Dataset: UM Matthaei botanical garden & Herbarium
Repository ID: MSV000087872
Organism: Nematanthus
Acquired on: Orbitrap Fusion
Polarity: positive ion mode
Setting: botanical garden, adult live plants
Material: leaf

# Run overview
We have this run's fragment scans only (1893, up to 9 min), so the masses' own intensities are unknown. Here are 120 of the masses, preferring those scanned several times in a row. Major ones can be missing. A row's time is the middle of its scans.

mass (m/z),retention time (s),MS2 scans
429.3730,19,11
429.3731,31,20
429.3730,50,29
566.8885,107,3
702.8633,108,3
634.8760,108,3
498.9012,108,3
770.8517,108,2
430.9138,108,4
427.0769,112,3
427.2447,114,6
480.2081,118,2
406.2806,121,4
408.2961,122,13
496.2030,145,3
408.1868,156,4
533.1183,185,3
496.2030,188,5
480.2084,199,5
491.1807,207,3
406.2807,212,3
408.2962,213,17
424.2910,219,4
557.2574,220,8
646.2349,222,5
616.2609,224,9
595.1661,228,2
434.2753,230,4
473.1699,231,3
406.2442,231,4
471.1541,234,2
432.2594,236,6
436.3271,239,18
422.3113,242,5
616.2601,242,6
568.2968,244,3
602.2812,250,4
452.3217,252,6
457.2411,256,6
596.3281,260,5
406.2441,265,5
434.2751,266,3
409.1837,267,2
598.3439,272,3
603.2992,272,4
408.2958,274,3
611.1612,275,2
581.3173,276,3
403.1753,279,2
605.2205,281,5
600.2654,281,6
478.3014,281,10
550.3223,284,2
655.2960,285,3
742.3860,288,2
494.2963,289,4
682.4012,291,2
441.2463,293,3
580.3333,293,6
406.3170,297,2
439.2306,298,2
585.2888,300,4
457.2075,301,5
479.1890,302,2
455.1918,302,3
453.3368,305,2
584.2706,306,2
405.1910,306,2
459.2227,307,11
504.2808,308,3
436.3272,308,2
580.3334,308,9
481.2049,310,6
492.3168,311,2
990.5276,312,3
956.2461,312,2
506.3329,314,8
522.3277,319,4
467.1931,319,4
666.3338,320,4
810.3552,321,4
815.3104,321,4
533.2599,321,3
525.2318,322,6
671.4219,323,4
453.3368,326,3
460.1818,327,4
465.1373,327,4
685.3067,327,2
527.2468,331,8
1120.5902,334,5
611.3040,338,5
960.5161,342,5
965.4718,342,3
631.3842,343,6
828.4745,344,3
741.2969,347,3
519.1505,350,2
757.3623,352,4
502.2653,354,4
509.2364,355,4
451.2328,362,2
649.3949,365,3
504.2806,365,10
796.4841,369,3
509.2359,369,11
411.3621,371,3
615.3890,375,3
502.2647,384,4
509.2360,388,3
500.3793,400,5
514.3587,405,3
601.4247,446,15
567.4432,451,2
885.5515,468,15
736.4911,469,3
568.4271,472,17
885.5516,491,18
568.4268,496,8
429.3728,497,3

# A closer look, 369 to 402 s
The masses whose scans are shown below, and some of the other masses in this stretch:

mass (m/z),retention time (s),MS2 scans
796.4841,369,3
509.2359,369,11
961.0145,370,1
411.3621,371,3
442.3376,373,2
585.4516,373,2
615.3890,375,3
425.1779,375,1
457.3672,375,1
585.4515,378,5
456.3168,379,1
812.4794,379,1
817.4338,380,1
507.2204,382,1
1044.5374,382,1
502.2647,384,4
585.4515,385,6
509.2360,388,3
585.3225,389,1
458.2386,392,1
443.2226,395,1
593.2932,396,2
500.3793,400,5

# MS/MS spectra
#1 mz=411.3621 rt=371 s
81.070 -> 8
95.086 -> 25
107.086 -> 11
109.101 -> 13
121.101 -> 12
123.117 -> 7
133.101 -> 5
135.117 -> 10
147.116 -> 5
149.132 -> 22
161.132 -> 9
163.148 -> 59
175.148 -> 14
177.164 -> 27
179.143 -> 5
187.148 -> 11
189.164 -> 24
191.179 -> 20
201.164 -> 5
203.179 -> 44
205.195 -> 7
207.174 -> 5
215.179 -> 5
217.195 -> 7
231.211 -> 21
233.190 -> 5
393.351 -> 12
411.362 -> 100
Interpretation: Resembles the [M+H-H2O]+ spectrum of Oleanolic acid (CC1(C)CCC2(C(=O)O)CCC3(C)C(=CCC4C5(C)CCC(O)C(C)(C)C5CCC43C)C2C1, m/z 439.3571); the precursor differs by -CO. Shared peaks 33, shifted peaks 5. That gives C29H47O+. The scaffold is a hypothesis.
Peak formulas, by exact mass:
81.070 = C6H9+
95.086 = C7H11+
107.086 = C8H11+
109.101 = C8H13+
121.101 = C9H13+
123.117 = C9H15+
133.101 = C10H13+
135.117 = C10H15+
147.116 = C11H15+
149.132 = C11H17+
161.132 = C12H17+
163.148 = C12H19+
175.148 = C13H19+
177.164 = C13H21+
187.148 = C14H19+
189.164 = C14H21+
191.179 = C14H23+
201.164 = C15H21+
203.179 = C15H23+
205.195 = C15H25+
207.174 = C14H23O+
215.179 = C16H23+
217.195 = C16H25+
231.211 = C17H27+
233.190 = C16H25O+
393.351 = C29H45+ (loss of H2O)
411.362 = C29H47O+ (precursor)

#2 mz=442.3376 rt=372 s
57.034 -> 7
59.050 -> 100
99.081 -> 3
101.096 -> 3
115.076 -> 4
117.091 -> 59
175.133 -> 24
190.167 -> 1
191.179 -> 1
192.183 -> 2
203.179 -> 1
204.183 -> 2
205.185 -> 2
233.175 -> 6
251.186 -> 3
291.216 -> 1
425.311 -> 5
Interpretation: [M+NH4]+ of C21H44O8, probably PPG (7), CC(O)COC(C)COC(C)COC(C)COC(C)COC(C)COC(C)CO. Confidence 0.86. Likely class: Organooxygen compounds.
Peak formulas, by exact mass:
57.034 = C3H5O+
59.050 = C3H7O+
115.076 = C6H11O2+
117.091 = C6H13O2+
175.133 = C9H19O3+
233.175 = C12H25O4+
425.311 = C21H45O8+ (loss of NH3)
Candidates for C21H44O8 [M+NH4]+, with the chance of each:
86% PPG (7), CC(O)COC(C)COC(C)COC(C)COC(C)COC(C)COC(C)CO
3% CC(O)COCC(C)OCC(C)OCC(C)OCC(C)OCC(C)OCC(C)O
11% other

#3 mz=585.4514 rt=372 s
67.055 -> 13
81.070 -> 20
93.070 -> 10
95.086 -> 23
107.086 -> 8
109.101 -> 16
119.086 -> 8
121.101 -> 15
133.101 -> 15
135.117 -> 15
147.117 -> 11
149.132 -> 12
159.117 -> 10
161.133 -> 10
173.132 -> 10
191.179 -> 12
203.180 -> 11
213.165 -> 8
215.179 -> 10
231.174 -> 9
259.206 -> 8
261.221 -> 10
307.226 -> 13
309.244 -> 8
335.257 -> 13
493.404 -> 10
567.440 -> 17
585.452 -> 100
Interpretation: Best ion formula, uncertain: C37H61O5+.
Peak formulas, by exact mass:
67.055 = C5H7+
81.070 = C6H9+
93.070 = C7H9+
95.086 = C7H11+
107.086 = C8H11+
109.101 = C8H13+
119.086 = C9H11+
121.101 = C9H13+
133.101 = C10H13+
135.117 = C10H15+
147.117 = C11H15+
149.132 = C11H17+
159.117 = C12H15+
161.133 = C12H17+
173.132 = C13H17+
191.179 = C14H23+
203.180 = C15H23+
213.165 = C16H21+
215.179 = C16H23+
231.174 = C16H23O+
259.206 = C18H27O+
261.221 = C18H29O+
307.226 = C19H31O3+
335.257 = C21H35O3+
493.404 = C34H53O2+ (loss of C3H8O3)
567.440 = C37H59O4+ (loss of H2O)
585.452 = C37H61O5+ (precursor)

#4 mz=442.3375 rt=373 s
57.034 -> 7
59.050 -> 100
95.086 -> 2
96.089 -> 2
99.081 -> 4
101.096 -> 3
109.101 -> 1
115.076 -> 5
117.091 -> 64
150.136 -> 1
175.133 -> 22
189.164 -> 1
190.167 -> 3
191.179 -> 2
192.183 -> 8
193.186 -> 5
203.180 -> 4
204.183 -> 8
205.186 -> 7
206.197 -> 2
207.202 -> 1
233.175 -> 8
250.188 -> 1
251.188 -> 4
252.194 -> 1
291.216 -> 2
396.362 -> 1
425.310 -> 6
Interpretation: [M+NH4]+ of C21H44O8, probably PPG (7), CC(O)COC(C)COC(C)COC(C)COC(C)COC(C)COC(C)CO. Confidence 0.84. Likely class: Organooxygen compounds.
Peak formulas, by exact mass:
57.034 = C3H5O+
59.050 = C3H7O+
115.076 = C6H11O2+
117.091 = C6H13O2+
175.133 = C9H19O3+
203.180 = C15H23+
233.175 = C12H25O4+
425.310 = C21H45O8+ (loss of NH3)
Candidates for C21H44O8 [M+NH4]+, with the chance of each:
84% PPG (7), CC(O)COC(C)COC(C)COC(C)COC(C)COC(C)COC(C)CO
3% CC(O)COCC(C)OCC(C)OCC(C)OCC(C)OCC(C)OCC(C)O
13% other

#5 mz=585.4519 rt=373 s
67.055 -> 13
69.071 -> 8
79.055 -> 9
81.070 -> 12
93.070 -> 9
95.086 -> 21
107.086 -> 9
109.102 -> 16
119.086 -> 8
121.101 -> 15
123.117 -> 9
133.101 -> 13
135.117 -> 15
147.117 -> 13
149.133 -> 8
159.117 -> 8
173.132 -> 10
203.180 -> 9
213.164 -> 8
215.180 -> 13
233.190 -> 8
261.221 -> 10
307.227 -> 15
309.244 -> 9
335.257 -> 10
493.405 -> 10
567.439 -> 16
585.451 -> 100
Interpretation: Best ion formula, uncertain: C37H61O5+.
Peak formulas, by exact mass:
67.055 = C5H7+
69.071 = C5H9+
79.055 = C6H7+
81.070 = C6H9+
93.070 = C7H9+
95.086 = C7H11+
107.086 = C8H11+
109.102 = C8H13+
119.086 = C9H11+
121.101 = C9H13+
123.117 = C9H15+
133.101 = C10H13+
135.117 = C10H15+
147.117 = C11H15+
149.133 = C11H17+
159.117 = C12H15+
173.132 = C13H17+
203.180 = C15H23+
213.164 = C16H21+
215.180 = C16H23+
233.190 = C16H25O+
261.221 = C18H29O+
307.227 = C19H31O3+
309.244 = C19H33O3+
335.257 = C21H35O3+
493.405 = C34H53O2+ (loss of C3H8O3)
567.439 = C37H59O4+ (loss of H2O)
585.451 = C37H61O5+ (precursor)

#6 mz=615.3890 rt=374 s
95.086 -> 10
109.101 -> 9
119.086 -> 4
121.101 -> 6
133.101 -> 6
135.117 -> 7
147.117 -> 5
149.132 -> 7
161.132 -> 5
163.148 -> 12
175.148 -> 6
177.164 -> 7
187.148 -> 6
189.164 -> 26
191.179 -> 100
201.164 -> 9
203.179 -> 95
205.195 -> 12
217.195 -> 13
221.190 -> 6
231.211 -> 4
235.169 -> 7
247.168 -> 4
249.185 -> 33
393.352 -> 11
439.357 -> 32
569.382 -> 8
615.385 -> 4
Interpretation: [M+H-H2O]+ of C36H56O9; a weak lead is Calenduloside E, CC1(C)CCC2(C(=O)O)CCC3(C)C(=CCC4C5(C)CCC(OC6OC(C(=O)O)C(O)C(O)C6O)C(C)(C)C5CCC43C)C2C1 or something close to it. Confidence 0.59.
Peak formulas, by exact mass:
95.086 = C7H11+
109.101 = C8H13+
119.086 = C9H11+
121.101 = C9H13+
133.101 = C10H13+
135.117 = C10H15+
147.117 = C11H15+
149.132 = C11H17+
161.132 = C12H17+
163.148 = C12H19+
175.148 = C13H19+
177.164 = C13H21+
187.148 = C14H19+
189.164 = C14H21+
191.179 = C14H23+
201.164 = C15H21+
203.179 = C15H23+
205.195 = C15H25+
217.195 = C16H25+
221.190 = C15H25O+
231.211 = C17H27+
235.169 = C15H23O2+
249.185 = C16H25O2+
393.352 = C29H45+
439.357 = C30H47O2+
569.382 = C35H53O6+ (loss of CH2O2)
615.385 = C36H55O8+ (precursor)

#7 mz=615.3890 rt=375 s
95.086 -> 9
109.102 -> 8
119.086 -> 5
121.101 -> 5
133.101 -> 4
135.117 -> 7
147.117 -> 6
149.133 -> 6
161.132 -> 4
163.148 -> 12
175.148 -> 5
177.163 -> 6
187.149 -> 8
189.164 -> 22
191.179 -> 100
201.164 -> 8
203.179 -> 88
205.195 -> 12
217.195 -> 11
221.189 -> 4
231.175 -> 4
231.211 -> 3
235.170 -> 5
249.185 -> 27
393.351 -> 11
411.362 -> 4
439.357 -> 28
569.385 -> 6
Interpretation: [M+H-H2O]+ of C36H56O9; a weak lead is Calenduloside E, CC1(C)CCC2(C(=O)O)CCC3(C)C(=CCC4C5(C)CCC(OC6OC(C(=O)O)C(O)C(O)C6O)C(C)(C)C5CCC43C)C2C1 or something close to it. Confidence 0.59.
Peak formulas, by exact mass:
95.086 = C7H11+
109.102 = C8H13+
119.086 = C9H11+
121.101 = C9H13+
133.101 = C10H13+
135.117 = C10H15+
147.117 = C11H15+
149.133 = C11H17+
161.132 = C12H17+
163.148 = C12H19+
175.148 = C13H19+
177.163 = C13H21+
187.149 = C14H19+
189.164 = C14H21+
191.179 = C14H23+
201.164 = C15H21+
203.179 = C15H23+
205.195 = C15H25+
217.195 = C16H25+
221.189 = C15H25O+
235.170 = C15H23O2+
249.185 = C16H25O2+
393.351 = C29H45+
411.362 = C29H47O+
439.357 = C30H47O2+
569.385 = C35H53O6+ (loss of CH2O2)

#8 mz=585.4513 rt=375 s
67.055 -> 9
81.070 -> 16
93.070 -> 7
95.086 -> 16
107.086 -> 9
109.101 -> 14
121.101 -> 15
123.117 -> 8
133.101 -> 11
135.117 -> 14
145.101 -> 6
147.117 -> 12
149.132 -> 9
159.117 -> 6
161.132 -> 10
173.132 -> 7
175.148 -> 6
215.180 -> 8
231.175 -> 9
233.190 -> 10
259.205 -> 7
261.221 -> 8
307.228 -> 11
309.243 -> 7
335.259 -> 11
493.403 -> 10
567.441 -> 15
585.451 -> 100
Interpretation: Best ion formula, uncertain: C37H61O5+.
Peak formulas, by exact mass:
67.055 = C5H7+
81.070 = C6H9+
93.070 = C7H9+
95.086 = C7H11+
107.086 = C8H11+
109.101 = C8H13+
121.101 = C9H13+
123.117 = C9H15+
133.101 = C10H13+
135.117 = C10H15+
145.101 = C11H13+
147.117 = C11H15+
149.132 = C11H17+
159.117 = C12H15+
161.132 = C12H17+
173.132 = C13H17+
175.148 = C13H19+
215.180 = C16H23+
231.175 = C16H23O+
233.190 = C16H25O+
259.205 = C18H27O+
261.221 = C18H29O+
307.228 = C19H31O3+
309.243 = C19H33O3+
335.259 = C21H35O3+
493.403 = C34H53O2+ (loss of C3H8O3)
567.441 = C37H59O4+ (loss of H2O)
585.451 = C37H61O5+ (precursor)

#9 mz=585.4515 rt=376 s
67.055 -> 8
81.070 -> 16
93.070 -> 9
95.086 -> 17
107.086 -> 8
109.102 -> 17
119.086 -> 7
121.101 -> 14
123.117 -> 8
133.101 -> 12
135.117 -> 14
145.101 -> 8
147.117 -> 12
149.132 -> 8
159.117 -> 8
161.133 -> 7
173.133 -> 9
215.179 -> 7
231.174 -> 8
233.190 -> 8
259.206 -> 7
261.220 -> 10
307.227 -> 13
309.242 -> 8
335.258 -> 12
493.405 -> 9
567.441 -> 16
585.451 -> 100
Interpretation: Best ion formula, uncertain: C37H61O5+.
Peak formulas, by exact mass:
67.055 = C5H7+
81.070 = C6H9+
93.070 = C7H9+
95.086 = C7H11+
107.086 = C8H11+
109.102 = C8H13+
119.086 = C9H11+
121.101 = C9H13+
123.117 = C9H15+
133.101 = C10H13+
135.117 = C10H15+
145.101 = C11H13+
147.117 = C11H15+
149.132 = C11H17+
159.117 = C12H15+
161.133 = C12H17+
173.133 = C13H17+
215.179 = C16H23+
231.174 = C16H23O+
233.190 = C16H25O+
259.206 = C18H27O+
261.220 = C18H29O+
307.227 = C19H31O3+
309.242 = C19H33O3+
335.258 = C21H35O3+
493.405 = C34H53O2+ (loss of C3H8O3)
567.441 = C37H59O4+ (loss of H2O)
585.451 = C37H61O5+ (precursor)

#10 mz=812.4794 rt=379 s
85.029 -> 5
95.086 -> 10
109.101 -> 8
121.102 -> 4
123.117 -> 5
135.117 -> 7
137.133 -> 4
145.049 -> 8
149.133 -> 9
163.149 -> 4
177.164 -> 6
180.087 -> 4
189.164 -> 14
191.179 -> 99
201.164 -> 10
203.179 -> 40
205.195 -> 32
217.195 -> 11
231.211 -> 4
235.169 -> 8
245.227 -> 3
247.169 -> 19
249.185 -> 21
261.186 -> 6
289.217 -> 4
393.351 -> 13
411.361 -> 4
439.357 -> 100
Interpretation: Ion C42H70NO14+, likely [M+NH4]+ of C42H66O14; structure open. Confidence 0.99. Likely class: Prenol lipids.
Peak formulas, by exact mass:
85.029 = C4H5O2+
95.086 = C7H11+
109.101 = C8H13+
123.117 = C9H15+
135.117 = C10H15+
145.049 = C6H9O4+
149.133 = C11H17+
163.149 = C12H19+
177.164 = C13H21+
189.164 = C14H21+
191.179 = C14H23+
201.164 = C15H21+
203.179 = C15H23+
205.195 = C15H25+
217.195 = C16H25+
235.169 = C15H23O2+
247.169 = C16H23O2+
249.185 = C16H25O2+
261.186 = C17H25O2+
393.351 = C29H45+
411.361 = C29H47O+
439.357 = C30H47O2+
Candidates for C42H66O14 [M+NH4]+, with the chance of each:
7% Calendulaglycoside E, CC1(C)CCC2(C(=O)O)CCC3(C)C(=CCC4C5(C)CCC(OC6OC(C(=O)O)C(OC7OC(CO)C(O)C(O)C7O)C(O)C6O)C(C)(C)C5CCC43C)C2C1
4% CC1(C)CCC2(C(=O)O)CCC3(C)C(=CCC4C5(C)CCC(OC6OC(CO)C(O)C(O)C6OC6OC(C(=O)O)C(O)C(O)C6O)C(C)(C)C5CCC43C)C2C1
89% other

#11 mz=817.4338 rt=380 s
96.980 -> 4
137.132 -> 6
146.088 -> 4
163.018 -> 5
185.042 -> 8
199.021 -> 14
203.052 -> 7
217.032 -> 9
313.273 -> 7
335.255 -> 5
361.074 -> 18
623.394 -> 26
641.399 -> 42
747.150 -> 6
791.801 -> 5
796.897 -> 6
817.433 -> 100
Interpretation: Appears at about the same time as scan 10, and the two masses fit one molecule, C42H66O14, as [M+NH4]+ there and [M+Na]+ here. So this ion is probably C42H66NaO14+.
Peak formulas, by exact mass:
137.132 = C10H17+
185.042 = C6H10NaO5+
199.021 = C6H8NaO6+
203.052 = C6H12NaO6+
217.032 = C6H10NaO7+
313.273 = C19H37O3+
335.255 = C19H36NaO3+
361.074 = C12H18NaO11+
817.433 = C42H66NaO14+ (precursor)

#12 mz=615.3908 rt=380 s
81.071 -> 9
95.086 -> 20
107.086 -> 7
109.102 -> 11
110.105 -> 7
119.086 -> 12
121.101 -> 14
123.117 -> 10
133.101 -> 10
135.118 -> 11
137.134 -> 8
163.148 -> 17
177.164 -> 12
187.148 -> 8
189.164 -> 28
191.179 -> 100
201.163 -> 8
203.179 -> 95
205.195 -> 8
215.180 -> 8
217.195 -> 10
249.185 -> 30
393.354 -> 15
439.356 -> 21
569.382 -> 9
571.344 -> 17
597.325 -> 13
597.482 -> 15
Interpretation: [M+H-H2O]+ of C36H56O9; a weak lead is Calenduloside E, CC1(C)CCC2(C(=O)O)CCC3(C)C(=CCC4C5(C)CCC(OC6OC(C(=O)O)C(O)C(O)C6O)C(C)(C)C5CCC43C)C2C1 or something close to it. Confidence 0.57.
Peak formulas, by exact mass:
81.071 = C6H9+
95.086 = C7H11+
107.086 = C8H11+
109.102 = C8H13+
119.086 = C9H11+
121.101 = C9H13+
123.117 = C9H15+
133.101 = C10H13+
135.118 = C10H15+
163.148 = C12H19+
177.164 = C13H21+
187.148 = C14H19+
189.164 = C14H21+
191.179 = C14H23+
201.163 = C15H21+
203.179 = C15H23+
205.195 = C15H25+
215.180 = C16H23+
217.195 = C16H25+
249.185 = C16H25O2+
439.356 = C30H47O2+
569.382 = C35H53O6+ (loss of CH2O2)

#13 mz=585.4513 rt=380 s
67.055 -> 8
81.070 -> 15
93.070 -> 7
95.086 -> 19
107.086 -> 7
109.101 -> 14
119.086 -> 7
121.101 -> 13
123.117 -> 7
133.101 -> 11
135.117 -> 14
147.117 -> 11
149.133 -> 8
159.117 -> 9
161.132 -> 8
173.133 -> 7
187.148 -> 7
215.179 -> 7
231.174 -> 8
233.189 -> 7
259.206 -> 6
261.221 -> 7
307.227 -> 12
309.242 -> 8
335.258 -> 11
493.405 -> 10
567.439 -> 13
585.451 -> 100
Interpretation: Best ion formula, uncertain: C37H61O5+.
Peak formulas, by exact mass:
67.055 = C5H7+
81.070 = C6H9+
93.070 = C7H9+
95.086 = C7H11+
107.086 = C8H11+
109.101 = C8H13+
119.086 = C9H11+
121.101 = C9H13+
123.117 = C9H15+
133.101 = C10H13+
135.117 = C10H15+
147.117 = C11H15+
149.133 = C11H17+
159.117 = C12H15+
161.132 = C12H17+
173.133 = C13H17+
187.148 = C14H19+
215.179 = C16H23+
231.174 = C16H23O+
233.189 = C16H25O+
259.206 = C18H27O+
261.221 = C18H29O+
307.227 = C19H31O3+
309.242 = C19H33O3+
335.258 = C21H35O3+
493.405 = C34H53O2+ (loss of C3H8O3)
567.439 = C37H59O4+ (loss of H2O)
585.451 = C37H61O5+ (precursor)

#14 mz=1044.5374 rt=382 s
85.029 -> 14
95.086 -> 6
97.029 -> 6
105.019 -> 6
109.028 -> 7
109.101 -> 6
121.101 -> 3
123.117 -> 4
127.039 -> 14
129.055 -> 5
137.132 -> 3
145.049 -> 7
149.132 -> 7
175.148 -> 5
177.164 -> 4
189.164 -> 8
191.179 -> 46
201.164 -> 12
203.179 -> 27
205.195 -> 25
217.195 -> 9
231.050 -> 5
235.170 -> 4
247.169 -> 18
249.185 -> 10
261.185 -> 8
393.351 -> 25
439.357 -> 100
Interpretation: Ion C51H82NO21+, likely [M+NH4]+ of C51H78O21; structure open. Confidence 0.75.
Peak formulas, by exact mass:
85.029 = C4H5O2+
95.086 = C7H11+
97.029 = C5H5O2+
105.019 = C3H5O4+
109.028 = C6H5O2+
109.101 = C8H13+
127.039 = C6H7O3+
129.055 = C6H9O3+
145.049 = C6H9O4+
149.132 = C11H17+
175.148 = C13H19+
177.164 = C13H21+
189.164 = C14H21+
191.179 = C14H23+
201.164 = C15H21+
203.179 = C15H23+
205.195 = C15H25+
217.195 = C16H25+
231.050 = C9H11O7+
235.170 = C15H23O2+
247.169 = C16H23O2+
249.185 = C16H25O2+
261.185 = C17H25O2+
393.351 = C29H45+
439.357 = C30H47O2+

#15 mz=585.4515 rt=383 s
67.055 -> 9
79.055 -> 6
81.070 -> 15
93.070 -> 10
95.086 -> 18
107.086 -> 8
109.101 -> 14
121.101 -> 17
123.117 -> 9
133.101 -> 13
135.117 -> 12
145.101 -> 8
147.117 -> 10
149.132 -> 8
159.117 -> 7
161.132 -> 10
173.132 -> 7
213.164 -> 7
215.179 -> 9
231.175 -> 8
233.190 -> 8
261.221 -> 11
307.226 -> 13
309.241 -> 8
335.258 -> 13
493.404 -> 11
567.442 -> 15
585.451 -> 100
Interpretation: Best ion formula, uncertain: C37H61O5+.
Peak formulas, by exact mass:
67.055 = C5H7+
79.055 = C6H7+
81.070 = C6H9+
93.070 = C7H9+
95.086 = C7H11+
107.086 = C8H11+
109.101 = C8H13+
121.101 = C9H13+
123.117 = C9H15+
133.101 = C10H13+
135.117 = C10H15+
145.101 = C11H13+
147.117 = C11H15+
149.132 = C11H17+
159.117 = C12H15+
161.132 = C12H17+
173.132 = C13H17+
213.164 = C16H21+
215.179 = C16H23+
231.175 = C16H23O+
233.190 = C16H25O+
261.221 = C18H29O+
307.226 = C19H31O3+
309.241 = C19H33O3+
335.258 = C21H35O3+
493.404 = C34H53O2+ (loss of C3H8O3)
567.442 = C37H59O4+ (loss of H2O)
585.451 = C37H61O5+ (precursor)

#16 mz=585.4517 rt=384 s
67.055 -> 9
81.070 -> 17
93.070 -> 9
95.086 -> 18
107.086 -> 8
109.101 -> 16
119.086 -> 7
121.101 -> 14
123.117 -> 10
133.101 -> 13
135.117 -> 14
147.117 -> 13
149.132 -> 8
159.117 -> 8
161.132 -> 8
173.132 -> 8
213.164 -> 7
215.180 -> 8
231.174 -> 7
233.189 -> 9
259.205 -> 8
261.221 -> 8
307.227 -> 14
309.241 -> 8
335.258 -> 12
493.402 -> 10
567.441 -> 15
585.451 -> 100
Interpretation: Best ion formula, uncertain: C37H61O5+.
Peak formulas, by exact mass:
67.055 = C5H7+
81.070 = C6H9+
93.070 = C7H9+
95.086 = C7H11+
107.086 = C8H11+
109.101 = C8H13+
119.086 = C9H11+
121.101 = C9H13+
123.117 = C9H15+
133.101 = C10H13+
135.117 = C10H15+
147.117 = C11H15+
149.132 = C11H17+
159.117 = C12H15+
161.132 = C12H17+
173.132 = C13H17+
213.164 = C16H21+
215.180 = C16H23+
231.174 = C16H23O+
233.189 = C16H25O+
259.205 = C18H27O+
261.221 = C18H29O+
307.227 = C19H31O3+
309.241 = C19H33O3+
335.258 = C21H35O3+
493.402 = C34H53O2+ (loss of C3H8O3)
567.441 = C37H59O4+ (loss of H2O)
585.451 = C37H61O5+ (precursor)

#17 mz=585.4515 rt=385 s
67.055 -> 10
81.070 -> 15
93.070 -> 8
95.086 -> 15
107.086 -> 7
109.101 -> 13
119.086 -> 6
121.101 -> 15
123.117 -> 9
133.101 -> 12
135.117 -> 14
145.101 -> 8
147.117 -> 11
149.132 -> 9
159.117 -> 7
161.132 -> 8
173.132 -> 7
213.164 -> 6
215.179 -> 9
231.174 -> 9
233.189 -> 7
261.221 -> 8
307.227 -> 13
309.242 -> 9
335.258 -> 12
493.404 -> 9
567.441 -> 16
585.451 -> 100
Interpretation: Best ion formula, uncertain: C37H61O5+.
Peak formulas, by exact mass:
67.055 = C5H7+
81.070 = C6H9+
93.070 = C7H9+
95.086 = C7H11+
107.086 = C8H11+
109.101 = C8H13+
119.086 = C9H11+
121.101 = C9H13+
123.117 = C9H15+
133.101 = C10H13+
135.117 = C10H15+
145.101 = C11H13+
147.117 = C11H15+
149.132 = C11H17+
159.117 = C12H15+
161.132 = C12H17+
173.132 = C13H17+
213.164 = C16H21+
215.179 = C16H23+
231.174 = C16H23O+
233.189 = C16H25O+
261.221 = C18H29O+
307.227 = C19H31O3+
309.242 = C19H33O3+
335.258 = C21H35O3+
493.404 = C34H53O2+ (loss of C3H8O3)
567.441 = C37H59O4+ (loss of H2O)
585.451 = C37H61O5+ (precursor)

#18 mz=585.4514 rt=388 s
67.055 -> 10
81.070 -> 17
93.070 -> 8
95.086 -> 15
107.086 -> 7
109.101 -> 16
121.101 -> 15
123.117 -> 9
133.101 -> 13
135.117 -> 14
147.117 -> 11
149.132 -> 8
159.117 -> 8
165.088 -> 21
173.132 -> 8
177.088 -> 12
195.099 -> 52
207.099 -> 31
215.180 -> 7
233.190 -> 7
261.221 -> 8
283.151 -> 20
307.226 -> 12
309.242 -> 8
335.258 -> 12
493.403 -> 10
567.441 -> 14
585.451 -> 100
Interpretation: Best ion formula, uncertain: C37H61O5+. Confidence 0.61.
Peak formulas, by exact mass:
67.055 = C5H7+
81.070 = C6H9+
93.070 = C7H9+
95.086 = C7H11+
107.086 = C8H11+
109.101 = C8H13+
121.101 = C9H13+
123.117 = C9H15+
133.101 = C10H13+
135.117 = C10H15+
147.117 = C11H15+
149.132 = C11H17+
159.117 = C12H15+
173.132 = C13H17+
215.180 = C16H23+
233.190 = C16H25O+
261.221 = C18H29O+
307.226 = C19H31O3+
309.242 = C19H33O3+
335.258 = C21H35O3+
493.403 = C34H53O2+ (loss of C3H8O3)
567.441 = C37H59O4+ (loss of H2O)
585.451 = C37H61O5+ (precursor)

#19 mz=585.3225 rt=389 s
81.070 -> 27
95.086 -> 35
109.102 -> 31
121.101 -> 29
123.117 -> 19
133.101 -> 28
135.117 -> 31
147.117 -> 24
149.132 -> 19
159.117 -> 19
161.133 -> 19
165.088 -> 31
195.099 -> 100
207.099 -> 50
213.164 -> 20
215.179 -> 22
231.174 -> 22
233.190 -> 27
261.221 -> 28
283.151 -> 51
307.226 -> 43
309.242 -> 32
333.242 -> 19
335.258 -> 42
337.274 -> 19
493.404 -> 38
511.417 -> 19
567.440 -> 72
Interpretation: By mass alone: 161.133 C12H17+, 159.117 C12H15+, 149.132 C11H17+, 147.117 C11H15+, 135.117 C10H15+, 133.101 C10H13+, 123.117 C9H15+, 121.101 C9H13+, 109.102 C8H13+, 95.086 C7H11+, 81.070 C6H9+.

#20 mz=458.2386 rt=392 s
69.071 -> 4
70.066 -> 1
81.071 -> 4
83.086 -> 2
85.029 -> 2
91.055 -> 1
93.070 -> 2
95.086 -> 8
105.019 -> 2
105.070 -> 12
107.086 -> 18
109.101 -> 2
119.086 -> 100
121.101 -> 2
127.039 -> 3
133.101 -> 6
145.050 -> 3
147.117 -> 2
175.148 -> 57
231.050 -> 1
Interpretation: Ion C22H36NO9+, likely [M+NH4]+ of C22H32O9; structure open. Confidence 0.94.
Peak formulas, by exact mass:
95.086 = C7H11+
105.070 = C8H9+
107.086 = C8H11+
119.086 = C9H11+
133.101 = C10H13+
175.148 = C13H19+

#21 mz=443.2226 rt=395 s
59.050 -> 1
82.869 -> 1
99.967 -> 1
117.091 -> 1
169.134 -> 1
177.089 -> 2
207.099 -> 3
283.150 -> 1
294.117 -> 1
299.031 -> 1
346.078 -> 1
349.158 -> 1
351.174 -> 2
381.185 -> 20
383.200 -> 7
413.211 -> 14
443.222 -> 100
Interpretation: Best ion formula, uncertain: C16H32N6NaO7+. Confidence 0.66.
Peak formulas, by exact mass:
59.050 = C3H7O+
117.091 = C6H13O2+
294.117 = C10H17N5NaO4+
351.174 = C13H24N6NaO4+ (loss of C3H8O3)
381.185 = C14H26N6NaO5+ (loss of C2H6O2)
383.200 = C14H28N6NaO5+ (loss of C2H4O2)
413.211 = C15H30N6NaO6+ (loss of CH2O)
443.222 = C16H32N6NaO7+ (precursor)

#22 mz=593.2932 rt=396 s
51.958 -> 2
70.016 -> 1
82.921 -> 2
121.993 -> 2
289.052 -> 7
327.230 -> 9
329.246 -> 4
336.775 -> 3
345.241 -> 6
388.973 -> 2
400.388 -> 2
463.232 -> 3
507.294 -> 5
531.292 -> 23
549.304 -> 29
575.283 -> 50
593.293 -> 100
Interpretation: [M+Na]+ of C29H46O11; probably C=C1C(OC2OC(CO)C(O)C(O)C2O)CC2C(C)(C)C(O)CCC2(C)C1CCC(C)=CCOC(=O)CC(=O)O or a near isomer. Confidence 0.80. Likely class: Prenol lipids.
Peak formulas, by exact mass:
289.052 = C9H14NaO9+
327.230 = C20H32NaO2+
329.246 = C20H34NaO2+
345.241 = C20H34NaO3+
463.232 = C25H35O8+
531.292 = C28H44NaO8+ (loss of CH2O3)
549.304 = C28H46NaO9+ (loss of CO2)
575.283 = C29H44NaO10+ (loss of H2O)
593.293 = C29H46NaO11+ (precursor)
Candidates for C29H46O11 [M+Na]+, with the chance of each:
29% C=C1C(OC2OC(CO)C(O)C(O)C2O)CC2C(C)(C)C(O)CCC2(C)C1CCC(C)=CCOC(=O)CC(=O)O
11% C=C1C(OC2OC(COC(=O)CC(=O)O)C(O)C(O)C2O)CC2C(C)(C)C(O)CCC2(C)C1CCC(C)=CCO
60% other

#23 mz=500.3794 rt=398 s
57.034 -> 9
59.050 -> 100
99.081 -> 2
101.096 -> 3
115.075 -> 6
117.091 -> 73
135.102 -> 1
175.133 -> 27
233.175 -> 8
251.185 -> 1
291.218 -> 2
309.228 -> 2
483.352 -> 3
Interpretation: [M+NH4]+ of C24H50O9, probably PPG (8), CC(O)COC(C)COC(C)COC(C)COC(C)COC(C)COC(C)COC(C)CO. Confidence 0.72. Likely class: Organooxygen compounds.
Peak formulas, by exact mass:
57.034 = C3H5O+
59.050 = C3H7O+
115.075 = C6H11O2+
117.091 = C6H13O2+
175.133 = C9H19O3+
233.175 = C12H25O4+
Candidates for C24H50O9 [M+NH4]+, with the chance of each:
72% PPG (8), CC(O)COC(C)COC(C)COC(C)COC(C)COC(C)COC(C)COC(C)CO
6% CC(O)COC(C)COC(C)COC(C)COCC(C)OCC(C)OCC(C)OCC(C)O
22% other

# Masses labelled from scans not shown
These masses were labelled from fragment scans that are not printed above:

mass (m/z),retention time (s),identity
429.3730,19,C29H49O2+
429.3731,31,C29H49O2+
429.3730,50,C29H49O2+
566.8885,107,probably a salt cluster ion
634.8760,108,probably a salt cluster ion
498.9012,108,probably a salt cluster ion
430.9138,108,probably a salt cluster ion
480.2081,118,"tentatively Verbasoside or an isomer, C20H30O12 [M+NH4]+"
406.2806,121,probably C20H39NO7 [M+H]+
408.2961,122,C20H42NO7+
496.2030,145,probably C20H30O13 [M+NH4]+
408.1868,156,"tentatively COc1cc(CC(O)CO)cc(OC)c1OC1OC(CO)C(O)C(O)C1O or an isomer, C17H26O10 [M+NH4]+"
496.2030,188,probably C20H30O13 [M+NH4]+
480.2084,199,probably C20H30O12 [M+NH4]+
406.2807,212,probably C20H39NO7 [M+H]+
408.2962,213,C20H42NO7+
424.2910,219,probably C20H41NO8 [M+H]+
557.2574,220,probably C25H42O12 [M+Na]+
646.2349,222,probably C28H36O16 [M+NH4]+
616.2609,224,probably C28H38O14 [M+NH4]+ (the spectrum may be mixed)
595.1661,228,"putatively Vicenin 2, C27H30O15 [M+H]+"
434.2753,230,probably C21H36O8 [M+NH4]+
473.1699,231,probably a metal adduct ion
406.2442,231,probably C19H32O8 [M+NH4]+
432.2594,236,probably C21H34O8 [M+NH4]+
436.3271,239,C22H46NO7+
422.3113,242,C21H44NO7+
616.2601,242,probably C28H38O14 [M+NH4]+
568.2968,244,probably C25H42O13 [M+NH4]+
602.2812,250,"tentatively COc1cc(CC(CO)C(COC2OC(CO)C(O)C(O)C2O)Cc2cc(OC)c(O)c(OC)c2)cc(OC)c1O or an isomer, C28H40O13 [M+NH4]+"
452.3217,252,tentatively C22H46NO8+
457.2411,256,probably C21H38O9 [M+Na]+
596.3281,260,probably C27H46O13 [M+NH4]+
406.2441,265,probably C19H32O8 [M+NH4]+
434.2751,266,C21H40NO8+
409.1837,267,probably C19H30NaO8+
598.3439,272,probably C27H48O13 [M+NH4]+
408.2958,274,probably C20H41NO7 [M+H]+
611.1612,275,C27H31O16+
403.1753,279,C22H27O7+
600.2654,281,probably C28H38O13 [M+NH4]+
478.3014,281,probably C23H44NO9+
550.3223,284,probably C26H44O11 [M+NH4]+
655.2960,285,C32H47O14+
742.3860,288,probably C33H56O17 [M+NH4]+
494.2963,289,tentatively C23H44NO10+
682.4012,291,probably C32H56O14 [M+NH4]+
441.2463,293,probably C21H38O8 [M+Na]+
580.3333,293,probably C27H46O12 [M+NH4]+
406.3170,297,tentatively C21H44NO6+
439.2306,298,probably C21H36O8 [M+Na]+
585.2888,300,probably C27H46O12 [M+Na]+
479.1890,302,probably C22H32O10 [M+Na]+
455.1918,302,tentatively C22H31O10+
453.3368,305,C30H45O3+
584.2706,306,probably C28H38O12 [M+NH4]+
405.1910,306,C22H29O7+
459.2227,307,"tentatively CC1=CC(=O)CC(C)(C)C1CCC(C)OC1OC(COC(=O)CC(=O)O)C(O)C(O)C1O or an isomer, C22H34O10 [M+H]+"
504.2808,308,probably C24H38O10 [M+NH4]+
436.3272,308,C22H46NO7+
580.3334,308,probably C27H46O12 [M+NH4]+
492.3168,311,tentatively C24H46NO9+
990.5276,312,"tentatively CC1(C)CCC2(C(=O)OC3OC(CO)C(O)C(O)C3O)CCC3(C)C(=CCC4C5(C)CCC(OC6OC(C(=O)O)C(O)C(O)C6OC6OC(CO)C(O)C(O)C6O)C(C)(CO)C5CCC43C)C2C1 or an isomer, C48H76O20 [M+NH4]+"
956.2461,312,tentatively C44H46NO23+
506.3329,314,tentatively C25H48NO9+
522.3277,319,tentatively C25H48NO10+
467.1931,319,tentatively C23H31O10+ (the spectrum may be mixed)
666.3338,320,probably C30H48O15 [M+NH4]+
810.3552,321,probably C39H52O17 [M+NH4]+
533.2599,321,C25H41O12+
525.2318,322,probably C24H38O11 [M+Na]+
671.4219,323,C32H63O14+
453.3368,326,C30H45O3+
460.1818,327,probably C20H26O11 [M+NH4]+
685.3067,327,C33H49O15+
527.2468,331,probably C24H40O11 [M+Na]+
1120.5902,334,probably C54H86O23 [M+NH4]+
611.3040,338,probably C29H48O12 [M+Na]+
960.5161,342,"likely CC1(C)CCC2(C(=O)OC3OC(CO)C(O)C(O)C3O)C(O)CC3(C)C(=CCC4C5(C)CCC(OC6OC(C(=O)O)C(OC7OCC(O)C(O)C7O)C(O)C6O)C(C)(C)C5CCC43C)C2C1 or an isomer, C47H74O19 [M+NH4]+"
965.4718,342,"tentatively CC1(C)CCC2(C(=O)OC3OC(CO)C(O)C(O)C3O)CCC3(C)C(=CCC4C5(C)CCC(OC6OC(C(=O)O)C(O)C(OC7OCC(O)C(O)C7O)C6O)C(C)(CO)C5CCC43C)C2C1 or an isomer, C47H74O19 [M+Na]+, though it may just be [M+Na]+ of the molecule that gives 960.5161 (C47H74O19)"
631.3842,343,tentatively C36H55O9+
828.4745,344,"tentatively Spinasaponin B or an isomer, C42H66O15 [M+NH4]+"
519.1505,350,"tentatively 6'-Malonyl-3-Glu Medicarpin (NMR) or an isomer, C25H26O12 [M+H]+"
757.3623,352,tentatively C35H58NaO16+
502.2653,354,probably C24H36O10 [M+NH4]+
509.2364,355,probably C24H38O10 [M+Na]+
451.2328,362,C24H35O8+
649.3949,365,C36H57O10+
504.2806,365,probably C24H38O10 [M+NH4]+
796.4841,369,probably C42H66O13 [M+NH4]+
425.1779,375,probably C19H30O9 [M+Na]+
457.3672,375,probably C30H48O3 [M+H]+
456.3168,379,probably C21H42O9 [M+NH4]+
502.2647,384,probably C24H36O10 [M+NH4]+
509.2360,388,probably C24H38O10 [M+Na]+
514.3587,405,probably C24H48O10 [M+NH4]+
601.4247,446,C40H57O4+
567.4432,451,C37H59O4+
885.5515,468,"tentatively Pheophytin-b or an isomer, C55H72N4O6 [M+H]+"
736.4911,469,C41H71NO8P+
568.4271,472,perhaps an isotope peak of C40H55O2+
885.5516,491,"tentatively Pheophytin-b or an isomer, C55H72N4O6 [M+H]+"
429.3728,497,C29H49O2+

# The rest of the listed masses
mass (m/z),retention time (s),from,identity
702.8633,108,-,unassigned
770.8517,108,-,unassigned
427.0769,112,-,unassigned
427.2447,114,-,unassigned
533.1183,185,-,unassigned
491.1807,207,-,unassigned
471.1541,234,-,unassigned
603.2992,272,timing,probably [M+Na]+ of the molecule that gives 598.3439 (C27H48O13)
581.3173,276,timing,probably [M+H]+ of the molecule that gives 598.3439 (C27H48O13)
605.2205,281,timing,probably [M+Na]+ of the molecule that gives 600.2654 (C28H38O13)
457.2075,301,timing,probably [M+H]+ of the molecule that gives 479.1890 (C22H32O10)
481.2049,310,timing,probably [M+Na]+ of the molecule that gives 459.2227 (C22H34O10)
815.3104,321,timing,probably [M+Na]+ of the molecule that gives 810.3552 (C39H52O17)
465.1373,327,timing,probably [M+Na]+ of the molecule that gives 460.1818 (C20H26O11)
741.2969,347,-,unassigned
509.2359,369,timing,probably [M+Na]+ of the molecule that gives 504.2806 (C24H38O10)
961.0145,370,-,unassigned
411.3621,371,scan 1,C29H47O+
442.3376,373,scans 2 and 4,"likely PPG (7), C21H44O8 [M+NH4]+, usually a lab contaminant"
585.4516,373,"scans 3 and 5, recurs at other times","tentatively C37H61O5+ (perhaps background, or a peak's tail)"
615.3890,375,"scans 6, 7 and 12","tentatively Calenduloside E or an isomer, C36H56O9 [M+H-H2O]+"
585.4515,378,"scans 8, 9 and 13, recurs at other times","tentatively C37H61O5+ (perhaps background, or a peak's tail)"
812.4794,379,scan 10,probably C42H66O14 [M+NH4]+
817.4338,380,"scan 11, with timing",probably [M+Na]+ of the molecule that gives 812.4794 (C42H66O14)
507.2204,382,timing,probably [M+Na]+ of the molecule that gives 502.2647 (C24H36O10)
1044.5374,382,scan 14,probably C51H78O21 [M+NH4]+
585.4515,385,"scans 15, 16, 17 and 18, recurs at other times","tentatively C37H61O5+ (perhaps background, or a peak's tail)"
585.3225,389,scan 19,unassigned
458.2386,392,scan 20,probably C22H32O9 [M+NH4]+
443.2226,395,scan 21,tentatively C16H32N6NaO7+
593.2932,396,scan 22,"likely C=C1C(OC2OC(CO)C(O)C(O)C2O)CC2C(C)(C)C(O)CCC2(C)C1CCC(C)=CCOC(=O)CC(=O)O or an isomer, C29H46O11 [M+Na]+"
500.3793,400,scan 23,"likely PPG (8), C24H50O9 [M+NH4]+, usually a lab contaminant"
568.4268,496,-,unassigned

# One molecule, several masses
- At 272 s, 3 masses probably come from one molecule, C27H48O13: 598.3439 [M+NH4]+, 581.3173 [M+H]+ and 603.2992 [M+Na]+.
- At 281 s, 2 masses probably come from one molecule, C28H38O13: 600.2654 [M+NH4]+ and 605.2205 [M+Na]+.
- At 302 s, 2 masses probably come from one molecule, C22H32O10: 479.1890 [M+Na]+ and 457.2075 [M+H]+.
- At 307 s, 2 masses probably come from one molecule, tentatively CC1=CC(=O)CC(C)(C)C1CCC(C)OC1OC(COC(=O)CC(=O)O)C(O)C(O)C1O or an isomer (C22H34O10): 459.2227 [M+H]+ and 481.2049 [M+Na]+.
- At 321 s, 2 masses probably come from one molecule, C39H52O17: 810.3552 [M+NH4]+ and 815.3104 [M+Na]+.
- At 327 s, 2 masses probably come from one molecule, C20H26O11: 460.1818 [M+NH4]+ and 465.1373 [M+Na]+.
- At 365 s, 2 masses probably come from one molecule, C24H38O10: 504.2806 [M+NH4]+ and 509.2359 [M+Na]+.
- At 379 s, 2 masses probably come from one molecule, C42H66O14: 812.4794 [M+NH4]+ and 817.4338 [M+Na]+.
- At 384 s, 2 masses probably come from one molecule, C24H36O10: 502.2647 [M+NH4]+ and 507.2204 [M+Na]+.